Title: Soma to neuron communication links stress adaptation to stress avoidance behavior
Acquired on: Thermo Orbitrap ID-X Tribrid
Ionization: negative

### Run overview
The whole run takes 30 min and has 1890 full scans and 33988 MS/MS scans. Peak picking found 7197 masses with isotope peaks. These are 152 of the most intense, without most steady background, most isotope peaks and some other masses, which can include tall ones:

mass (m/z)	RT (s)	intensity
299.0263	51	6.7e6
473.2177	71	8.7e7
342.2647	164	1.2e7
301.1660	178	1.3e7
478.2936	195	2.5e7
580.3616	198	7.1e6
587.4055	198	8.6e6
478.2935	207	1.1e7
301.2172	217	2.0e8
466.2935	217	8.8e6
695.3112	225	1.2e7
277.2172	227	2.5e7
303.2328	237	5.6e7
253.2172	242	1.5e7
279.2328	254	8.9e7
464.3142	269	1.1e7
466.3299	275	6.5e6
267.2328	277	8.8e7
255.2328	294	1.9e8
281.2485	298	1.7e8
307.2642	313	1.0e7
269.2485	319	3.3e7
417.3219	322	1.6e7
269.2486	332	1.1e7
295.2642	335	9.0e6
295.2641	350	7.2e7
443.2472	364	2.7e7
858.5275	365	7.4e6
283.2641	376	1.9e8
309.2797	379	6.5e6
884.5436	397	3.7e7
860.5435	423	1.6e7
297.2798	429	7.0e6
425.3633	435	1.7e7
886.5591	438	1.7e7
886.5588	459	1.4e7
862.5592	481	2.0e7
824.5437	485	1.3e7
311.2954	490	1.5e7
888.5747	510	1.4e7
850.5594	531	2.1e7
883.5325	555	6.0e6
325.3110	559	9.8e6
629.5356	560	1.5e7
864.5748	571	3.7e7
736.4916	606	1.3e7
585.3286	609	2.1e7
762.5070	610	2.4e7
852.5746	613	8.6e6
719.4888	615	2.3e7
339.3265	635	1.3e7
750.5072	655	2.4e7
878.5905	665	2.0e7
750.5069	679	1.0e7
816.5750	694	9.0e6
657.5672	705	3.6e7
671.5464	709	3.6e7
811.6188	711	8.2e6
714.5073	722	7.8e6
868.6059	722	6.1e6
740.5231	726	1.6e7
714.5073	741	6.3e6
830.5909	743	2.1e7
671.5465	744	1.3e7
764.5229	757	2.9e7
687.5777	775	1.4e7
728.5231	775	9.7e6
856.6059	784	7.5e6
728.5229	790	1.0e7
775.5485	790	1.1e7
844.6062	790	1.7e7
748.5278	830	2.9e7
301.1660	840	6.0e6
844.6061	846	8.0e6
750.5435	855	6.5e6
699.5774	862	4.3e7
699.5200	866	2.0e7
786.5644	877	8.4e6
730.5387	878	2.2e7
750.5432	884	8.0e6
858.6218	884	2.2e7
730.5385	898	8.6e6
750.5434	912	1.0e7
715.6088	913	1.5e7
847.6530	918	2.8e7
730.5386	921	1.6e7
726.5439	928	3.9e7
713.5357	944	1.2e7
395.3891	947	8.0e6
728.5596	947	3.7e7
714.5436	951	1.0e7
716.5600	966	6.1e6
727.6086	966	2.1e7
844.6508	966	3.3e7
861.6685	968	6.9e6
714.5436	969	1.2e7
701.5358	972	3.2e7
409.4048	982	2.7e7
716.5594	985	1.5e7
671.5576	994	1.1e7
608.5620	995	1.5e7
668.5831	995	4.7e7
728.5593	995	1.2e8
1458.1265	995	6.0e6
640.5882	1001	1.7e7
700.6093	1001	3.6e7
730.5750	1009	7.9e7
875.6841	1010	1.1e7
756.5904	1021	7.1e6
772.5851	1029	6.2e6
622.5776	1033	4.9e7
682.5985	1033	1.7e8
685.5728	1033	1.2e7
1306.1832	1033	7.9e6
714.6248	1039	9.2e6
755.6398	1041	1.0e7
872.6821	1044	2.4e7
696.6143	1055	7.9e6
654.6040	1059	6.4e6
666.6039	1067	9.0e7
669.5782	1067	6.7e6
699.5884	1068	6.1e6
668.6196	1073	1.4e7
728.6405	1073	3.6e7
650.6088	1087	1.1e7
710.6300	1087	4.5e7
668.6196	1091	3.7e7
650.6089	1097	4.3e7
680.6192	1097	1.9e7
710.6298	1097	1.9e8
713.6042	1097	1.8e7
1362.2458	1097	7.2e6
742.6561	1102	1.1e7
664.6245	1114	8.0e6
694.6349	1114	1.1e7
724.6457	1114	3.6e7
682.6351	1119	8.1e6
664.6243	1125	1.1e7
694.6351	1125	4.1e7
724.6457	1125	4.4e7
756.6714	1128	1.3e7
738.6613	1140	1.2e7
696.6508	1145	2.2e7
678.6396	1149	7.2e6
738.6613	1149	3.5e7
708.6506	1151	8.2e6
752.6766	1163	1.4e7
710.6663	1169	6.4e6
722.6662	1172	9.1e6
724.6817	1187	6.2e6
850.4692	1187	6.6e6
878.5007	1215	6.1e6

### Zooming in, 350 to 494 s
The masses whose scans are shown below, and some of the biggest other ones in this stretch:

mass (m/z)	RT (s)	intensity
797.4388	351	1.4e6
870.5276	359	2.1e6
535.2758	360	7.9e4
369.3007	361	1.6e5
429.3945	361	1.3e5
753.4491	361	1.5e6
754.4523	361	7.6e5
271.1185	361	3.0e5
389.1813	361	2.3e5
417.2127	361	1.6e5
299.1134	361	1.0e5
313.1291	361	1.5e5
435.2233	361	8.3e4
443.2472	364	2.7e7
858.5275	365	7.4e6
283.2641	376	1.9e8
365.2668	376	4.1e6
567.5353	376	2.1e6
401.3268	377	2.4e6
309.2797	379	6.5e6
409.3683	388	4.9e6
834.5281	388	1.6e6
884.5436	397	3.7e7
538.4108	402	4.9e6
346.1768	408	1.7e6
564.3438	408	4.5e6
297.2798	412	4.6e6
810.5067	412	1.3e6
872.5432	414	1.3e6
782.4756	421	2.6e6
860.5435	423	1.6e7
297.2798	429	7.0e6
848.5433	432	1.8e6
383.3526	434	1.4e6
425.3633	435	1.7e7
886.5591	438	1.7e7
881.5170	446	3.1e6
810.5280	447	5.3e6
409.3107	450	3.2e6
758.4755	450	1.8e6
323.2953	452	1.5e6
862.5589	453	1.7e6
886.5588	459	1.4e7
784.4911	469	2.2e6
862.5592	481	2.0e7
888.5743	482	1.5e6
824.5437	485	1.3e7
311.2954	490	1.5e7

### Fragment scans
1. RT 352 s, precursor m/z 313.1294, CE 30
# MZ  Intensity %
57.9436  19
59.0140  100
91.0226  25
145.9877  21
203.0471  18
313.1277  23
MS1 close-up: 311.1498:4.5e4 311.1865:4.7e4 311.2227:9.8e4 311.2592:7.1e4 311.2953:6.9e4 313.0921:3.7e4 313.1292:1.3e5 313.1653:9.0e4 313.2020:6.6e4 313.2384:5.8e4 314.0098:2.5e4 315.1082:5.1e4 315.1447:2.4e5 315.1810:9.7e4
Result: Ion formula probably C15H21O7-. A better scan would help confirm this. Estimated probability 0.83. The spectrum may be mixed.
Annotated peaks: 59.0140 C2H3O2-; 313.1277 C15H21O7- (precursor)

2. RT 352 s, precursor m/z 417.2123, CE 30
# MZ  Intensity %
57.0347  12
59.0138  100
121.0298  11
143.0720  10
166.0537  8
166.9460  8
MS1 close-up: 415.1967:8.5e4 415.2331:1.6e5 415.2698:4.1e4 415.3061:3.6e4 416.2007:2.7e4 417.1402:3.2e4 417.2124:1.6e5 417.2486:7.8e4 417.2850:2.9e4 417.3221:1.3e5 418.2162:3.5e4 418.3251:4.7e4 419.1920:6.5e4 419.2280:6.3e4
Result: Composition C20H33O9-; not identified further. Estimated probability 0.95.
Annotated peaks: 57.0347 C3H5O-; 59.0138 C2H3O2-; 121.0298 C7H5O2-; 143.0720 C7H11O3-

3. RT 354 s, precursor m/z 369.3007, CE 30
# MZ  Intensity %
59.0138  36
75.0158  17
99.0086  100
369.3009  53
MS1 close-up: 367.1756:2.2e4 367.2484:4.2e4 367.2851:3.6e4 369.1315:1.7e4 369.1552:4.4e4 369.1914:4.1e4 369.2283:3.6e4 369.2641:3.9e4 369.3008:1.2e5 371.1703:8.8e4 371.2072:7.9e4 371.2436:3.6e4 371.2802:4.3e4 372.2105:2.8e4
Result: Ion C22H41O4-, likely [M-H]- of C22H42O4; structure open. Estimated probability 0.89. The spectrum may be mixed.
Candidates for C22H42O4 [M-H]-, with the chance of each: 4-octadecoxy-4-oxobutanoic acid, CCCCCCCCCCCCCCCCCCOC(=O)CCC(=O)O: 33%; 4-(16-methylheptadecoxy)-4-oxobutanoic acid, CC(C)CCCCCCCCCCCCCCCOC(=O)CCC(=O)O: 21%; 4-octadecan-9-yloxy-4-oxobutanoic acid, CCCCCCCCCC(CCCCCCCC)OC(=O)CCC(=O)O: 9%; not listed: 37%
Annotated peaks: 59.0138 C2H3O2-; 99.0086 C4H3O3-; 369.3009 C22H41O4- (precursor)

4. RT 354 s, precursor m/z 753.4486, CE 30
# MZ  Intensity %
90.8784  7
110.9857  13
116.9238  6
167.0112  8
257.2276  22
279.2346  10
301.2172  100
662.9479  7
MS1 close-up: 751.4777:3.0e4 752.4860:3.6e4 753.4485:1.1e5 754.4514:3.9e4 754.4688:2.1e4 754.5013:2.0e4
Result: Tentatively CCC=CCC=CCC=CCC=CCC=CCCCC(=O)OCC(COP(=O)(O)OC)OC(=O)CCCC=CCC=CCC=CCC=CCC=CCC or a related isomer (C44H67O8P, [M-H]-). Estimated probability 0.61. Class: Glycerophospholipids.
Annotated peaks: 110.9857 CH4O4P-; 167.0112 C4H8O5P-; 257.2276 C19H29-; 301.2172 C20H29O2-

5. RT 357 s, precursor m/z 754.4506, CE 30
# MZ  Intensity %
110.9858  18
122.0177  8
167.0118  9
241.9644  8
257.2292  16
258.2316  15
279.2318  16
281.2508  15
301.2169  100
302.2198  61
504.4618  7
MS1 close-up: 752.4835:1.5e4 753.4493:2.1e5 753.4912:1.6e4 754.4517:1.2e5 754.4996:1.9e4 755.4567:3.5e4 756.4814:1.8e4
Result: Composition C44H66O8P-; not identified further. The selected precursor is its M+1 isotope peak.

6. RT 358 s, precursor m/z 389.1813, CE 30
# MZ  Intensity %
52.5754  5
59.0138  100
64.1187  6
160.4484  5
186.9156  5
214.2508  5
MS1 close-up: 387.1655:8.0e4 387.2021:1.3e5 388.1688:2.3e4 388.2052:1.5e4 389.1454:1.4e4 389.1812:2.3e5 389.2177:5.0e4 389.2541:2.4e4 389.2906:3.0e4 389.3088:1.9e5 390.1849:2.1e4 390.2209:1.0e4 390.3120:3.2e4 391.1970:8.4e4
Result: Ion formula probably C18H29O9-. Estimated probability 0.73. The spectrum may be mixed.
Annotated peaks: 59.0138 C2H3O2-

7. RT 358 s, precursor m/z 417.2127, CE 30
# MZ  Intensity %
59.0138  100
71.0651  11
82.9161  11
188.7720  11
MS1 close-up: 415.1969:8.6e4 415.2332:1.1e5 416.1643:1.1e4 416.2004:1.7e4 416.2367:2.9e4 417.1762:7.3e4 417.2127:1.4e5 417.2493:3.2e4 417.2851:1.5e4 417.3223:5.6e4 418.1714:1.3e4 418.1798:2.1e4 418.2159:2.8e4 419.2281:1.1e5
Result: Ion formula probably C20H33O9-. Estimated probability 0.53. The spectrum may be mixed.
Annotated peaks: 59.0138 C2H3O2-

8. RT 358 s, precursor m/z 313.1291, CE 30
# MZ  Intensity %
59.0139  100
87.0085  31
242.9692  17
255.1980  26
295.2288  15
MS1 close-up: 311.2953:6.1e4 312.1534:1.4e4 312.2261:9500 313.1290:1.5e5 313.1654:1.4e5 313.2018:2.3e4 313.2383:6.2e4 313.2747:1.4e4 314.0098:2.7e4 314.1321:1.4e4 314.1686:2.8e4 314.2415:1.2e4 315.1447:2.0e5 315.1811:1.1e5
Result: Ion formula probably C15H21O7-. A better scan would help confirm this. Estimated probability 0.83. The spectrum may be mixed.
Annotated peaks: 59.0139 C2H3O2-; 87.0085 C3H3O3-

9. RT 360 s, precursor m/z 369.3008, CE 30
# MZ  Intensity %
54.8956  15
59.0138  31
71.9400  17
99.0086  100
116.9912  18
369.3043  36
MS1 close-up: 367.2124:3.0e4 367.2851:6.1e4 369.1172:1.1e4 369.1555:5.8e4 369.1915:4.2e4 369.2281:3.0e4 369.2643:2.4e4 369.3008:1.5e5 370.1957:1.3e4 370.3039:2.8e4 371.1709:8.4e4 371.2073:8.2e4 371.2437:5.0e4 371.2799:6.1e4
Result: Ion C22H41O4-, likely [M-H]- of C22H42O4; structure open. Estimated probability 0.79. The spectrum may be mixed.
Candidates for C22H42O4 [M-H]-, with the chance of each: 4-octadecoxy-4-oxobutanoic acid, CCCCCCCCCCCCCCCCCCOC(=O)CCC(=O)O: 34%; 4-(16-methylheptadecoxy)-4-oxobutanoic acid, CC(C)CCCCCCCCCCCCCCCOC(=O)CCC(=O)O: 19%; 4-octadecan-9-yloxy-4-oxobutanoic acid, CCCCCCCCCC(CCCCCCCC)OC(=O)CCC(=O)O: 6%; not listed: 41%
Annotated peaks: 59.0138 C2H3O2-; 99.0086 C4H3O3-; 369.3043 C22H41O4- (precursor)

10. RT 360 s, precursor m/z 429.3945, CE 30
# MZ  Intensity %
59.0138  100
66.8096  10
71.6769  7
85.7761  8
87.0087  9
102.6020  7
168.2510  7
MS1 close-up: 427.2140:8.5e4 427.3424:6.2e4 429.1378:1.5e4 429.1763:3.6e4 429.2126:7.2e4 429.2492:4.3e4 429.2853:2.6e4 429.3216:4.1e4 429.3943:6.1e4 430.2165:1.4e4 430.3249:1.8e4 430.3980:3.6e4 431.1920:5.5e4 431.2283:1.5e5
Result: Ion formula probably C26H53O4-. Estimated probability 0.66. The spectrum may be mixed.
Annotated peaks: 59.0138 C2H3O2-; 87.0087 C3H3O3-

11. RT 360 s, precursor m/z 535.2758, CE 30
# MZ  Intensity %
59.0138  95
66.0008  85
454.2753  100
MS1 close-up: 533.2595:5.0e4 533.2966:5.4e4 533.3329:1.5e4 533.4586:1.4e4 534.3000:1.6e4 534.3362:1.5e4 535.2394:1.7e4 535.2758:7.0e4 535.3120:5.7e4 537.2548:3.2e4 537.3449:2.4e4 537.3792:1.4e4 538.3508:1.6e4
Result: Ion formula probably C25H43O12-. This ion alone may not settle the call. The spectrum may be mixed.

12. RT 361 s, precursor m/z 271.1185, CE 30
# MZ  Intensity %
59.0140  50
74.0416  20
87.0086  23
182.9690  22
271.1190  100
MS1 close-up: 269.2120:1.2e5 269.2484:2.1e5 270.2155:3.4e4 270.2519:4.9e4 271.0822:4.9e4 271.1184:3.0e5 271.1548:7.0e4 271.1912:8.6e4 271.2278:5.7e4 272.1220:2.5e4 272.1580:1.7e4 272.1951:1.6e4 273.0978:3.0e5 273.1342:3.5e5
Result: Ion formula probably C13H19O6-. Estimated probability 0.86.
Annotated peaks: 59.0140 C2H3O2-; 87.0086 C3H3O3-; 271.1190 C13H19O6- (precursor)

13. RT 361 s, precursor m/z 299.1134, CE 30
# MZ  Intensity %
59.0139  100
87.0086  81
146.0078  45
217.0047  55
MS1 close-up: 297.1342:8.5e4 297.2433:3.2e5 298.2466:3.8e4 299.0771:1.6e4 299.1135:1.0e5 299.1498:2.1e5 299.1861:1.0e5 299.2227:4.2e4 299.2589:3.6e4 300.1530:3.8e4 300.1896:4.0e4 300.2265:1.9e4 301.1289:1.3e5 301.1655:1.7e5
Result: Composition C14H19O7-; not identified further. Estimated probability 0.90.
Annotated peaks: 59.0139 C2H3O2-; 87.0086 C3H3O3-

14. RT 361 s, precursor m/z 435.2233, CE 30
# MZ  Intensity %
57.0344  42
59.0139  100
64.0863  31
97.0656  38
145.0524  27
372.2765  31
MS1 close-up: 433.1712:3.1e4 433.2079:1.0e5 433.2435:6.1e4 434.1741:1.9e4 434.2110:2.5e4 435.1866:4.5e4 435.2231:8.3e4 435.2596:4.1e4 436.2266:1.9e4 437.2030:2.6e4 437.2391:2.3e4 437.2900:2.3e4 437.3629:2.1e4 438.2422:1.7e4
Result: Ion formula probably C20H35O10-. A better scan would help confirm this. Estimated probability 0.88. The spectrum may be mixed.
Annotated peaks: 57.0344 C3H5O-; 59.0139 C2H3O2-; 97.0656 C6H9O-

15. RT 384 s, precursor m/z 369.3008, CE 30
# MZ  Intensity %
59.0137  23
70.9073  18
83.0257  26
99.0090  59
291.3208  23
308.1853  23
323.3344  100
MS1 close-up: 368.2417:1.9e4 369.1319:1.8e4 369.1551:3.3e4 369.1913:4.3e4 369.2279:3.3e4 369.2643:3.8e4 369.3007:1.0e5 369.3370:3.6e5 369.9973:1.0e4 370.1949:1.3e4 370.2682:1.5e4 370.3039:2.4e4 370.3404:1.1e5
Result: Ion formula probably C22H41O4-. A better scan would help confirm this. The spectrum may be mixed.

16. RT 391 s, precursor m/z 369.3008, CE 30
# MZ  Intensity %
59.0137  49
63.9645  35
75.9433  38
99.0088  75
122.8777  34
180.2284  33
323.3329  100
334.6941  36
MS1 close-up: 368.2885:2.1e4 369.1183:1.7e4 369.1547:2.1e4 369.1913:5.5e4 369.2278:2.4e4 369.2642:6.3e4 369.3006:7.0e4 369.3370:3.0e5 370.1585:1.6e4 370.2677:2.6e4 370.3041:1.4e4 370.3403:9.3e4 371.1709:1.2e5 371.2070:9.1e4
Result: Ion formula probably C22H41O4-. A better scan would help confirm this. The spectrum may be mixed.

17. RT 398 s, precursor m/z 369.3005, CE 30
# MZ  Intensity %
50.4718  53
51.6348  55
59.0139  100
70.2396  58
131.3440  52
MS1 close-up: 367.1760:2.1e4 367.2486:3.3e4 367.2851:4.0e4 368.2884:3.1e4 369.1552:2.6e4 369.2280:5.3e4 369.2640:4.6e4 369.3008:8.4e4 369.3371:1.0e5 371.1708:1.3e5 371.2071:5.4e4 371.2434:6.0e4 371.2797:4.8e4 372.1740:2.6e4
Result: Composition C22H41O4-; not identified further. A better scan would help confirm this. The spectrum may be mixed.

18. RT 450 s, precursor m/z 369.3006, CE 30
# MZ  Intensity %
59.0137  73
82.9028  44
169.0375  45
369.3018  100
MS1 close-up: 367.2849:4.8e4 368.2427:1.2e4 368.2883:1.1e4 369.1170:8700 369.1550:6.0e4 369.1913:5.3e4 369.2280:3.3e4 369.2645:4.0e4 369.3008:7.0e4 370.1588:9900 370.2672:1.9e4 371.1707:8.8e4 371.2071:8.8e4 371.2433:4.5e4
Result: Composition C22H41O4-; not identified further. The spectrum may be mixed.

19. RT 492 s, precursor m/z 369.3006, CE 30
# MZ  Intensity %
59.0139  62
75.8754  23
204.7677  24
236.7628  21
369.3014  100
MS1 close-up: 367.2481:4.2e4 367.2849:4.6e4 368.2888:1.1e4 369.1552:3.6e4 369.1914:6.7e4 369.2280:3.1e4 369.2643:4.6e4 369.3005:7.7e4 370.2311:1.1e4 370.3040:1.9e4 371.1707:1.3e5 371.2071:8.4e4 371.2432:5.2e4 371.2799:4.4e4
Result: Composition C22H41O4-; not identified further. The spectrum may be mixed.

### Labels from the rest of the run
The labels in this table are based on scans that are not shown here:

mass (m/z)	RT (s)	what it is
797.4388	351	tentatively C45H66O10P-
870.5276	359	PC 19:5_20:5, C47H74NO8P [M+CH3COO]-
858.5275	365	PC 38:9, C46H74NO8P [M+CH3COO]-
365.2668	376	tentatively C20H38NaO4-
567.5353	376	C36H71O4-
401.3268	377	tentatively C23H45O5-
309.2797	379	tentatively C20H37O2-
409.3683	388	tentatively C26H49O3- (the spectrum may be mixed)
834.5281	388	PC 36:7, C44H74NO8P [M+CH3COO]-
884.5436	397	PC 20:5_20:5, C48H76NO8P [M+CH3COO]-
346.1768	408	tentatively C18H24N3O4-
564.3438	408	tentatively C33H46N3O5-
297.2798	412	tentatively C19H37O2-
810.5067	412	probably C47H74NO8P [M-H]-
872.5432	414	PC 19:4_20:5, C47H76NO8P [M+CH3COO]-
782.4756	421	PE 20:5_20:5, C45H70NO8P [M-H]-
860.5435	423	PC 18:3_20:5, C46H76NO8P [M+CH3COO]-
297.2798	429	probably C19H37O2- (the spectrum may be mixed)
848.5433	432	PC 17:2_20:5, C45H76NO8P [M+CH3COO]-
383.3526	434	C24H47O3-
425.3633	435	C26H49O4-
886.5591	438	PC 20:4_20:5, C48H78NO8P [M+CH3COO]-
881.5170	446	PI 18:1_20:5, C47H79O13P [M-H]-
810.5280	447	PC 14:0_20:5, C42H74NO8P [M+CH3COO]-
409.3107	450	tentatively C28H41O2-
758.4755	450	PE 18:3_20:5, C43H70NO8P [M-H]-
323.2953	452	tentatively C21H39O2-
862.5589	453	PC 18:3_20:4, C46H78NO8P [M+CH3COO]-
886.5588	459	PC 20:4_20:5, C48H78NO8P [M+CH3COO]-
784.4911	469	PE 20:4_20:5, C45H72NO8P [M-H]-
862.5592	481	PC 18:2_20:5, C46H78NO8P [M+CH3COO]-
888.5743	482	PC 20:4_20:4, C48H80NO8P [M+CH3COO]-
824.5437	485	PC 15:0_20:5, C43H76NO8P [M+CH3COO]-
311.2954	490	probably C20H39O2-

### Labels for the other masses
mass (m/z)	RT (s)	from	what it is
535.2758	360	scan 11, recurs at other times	tentatively C25H43O12- (the spectrum may be mixed) (perhaps background, or a peak's tail)
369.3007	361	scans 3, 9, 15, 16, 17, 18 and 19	probably C22H42O4 [M-H]- (the spectrum may be mixed)
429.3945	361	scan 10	tentatively C26H53O4- (the spectrum may be mixed)
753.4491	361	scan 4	tentatively CCC=CCC=CCC=CCC=CCC=CCCCC(=O)OCC(COP(=O)(O)OC)OC(=O)CCCC=CCC=CCC=CCC=CCC=CCC or an isomer, C44H67O8P [M-H]-
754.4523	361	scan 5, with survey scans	probably an isotope peak of 753.4491
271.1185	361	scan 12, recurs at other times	tentatively C13H19O6- (perhaps background, or a peak's tail)
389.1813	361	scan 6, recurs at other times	tentatively C18H29O9- (the spectrum may be mixed) (perhaps background, or a peak's tail)
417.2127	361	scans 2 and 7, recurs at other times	C20H33O9- (perhaps background, or a peak's tail)
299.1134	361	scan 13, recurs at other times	C14H19O7- (perhaps background, or a peak's tail)
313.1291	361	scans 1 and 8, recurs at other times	tentatively C15H21O7- (the spectrum may be mixed) (perhaps background, or a peak's tail)
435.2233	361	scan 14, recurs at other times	tentatively C20H35O10- (the spectrum may be mixed) (perhaps background, or a peak's tail)
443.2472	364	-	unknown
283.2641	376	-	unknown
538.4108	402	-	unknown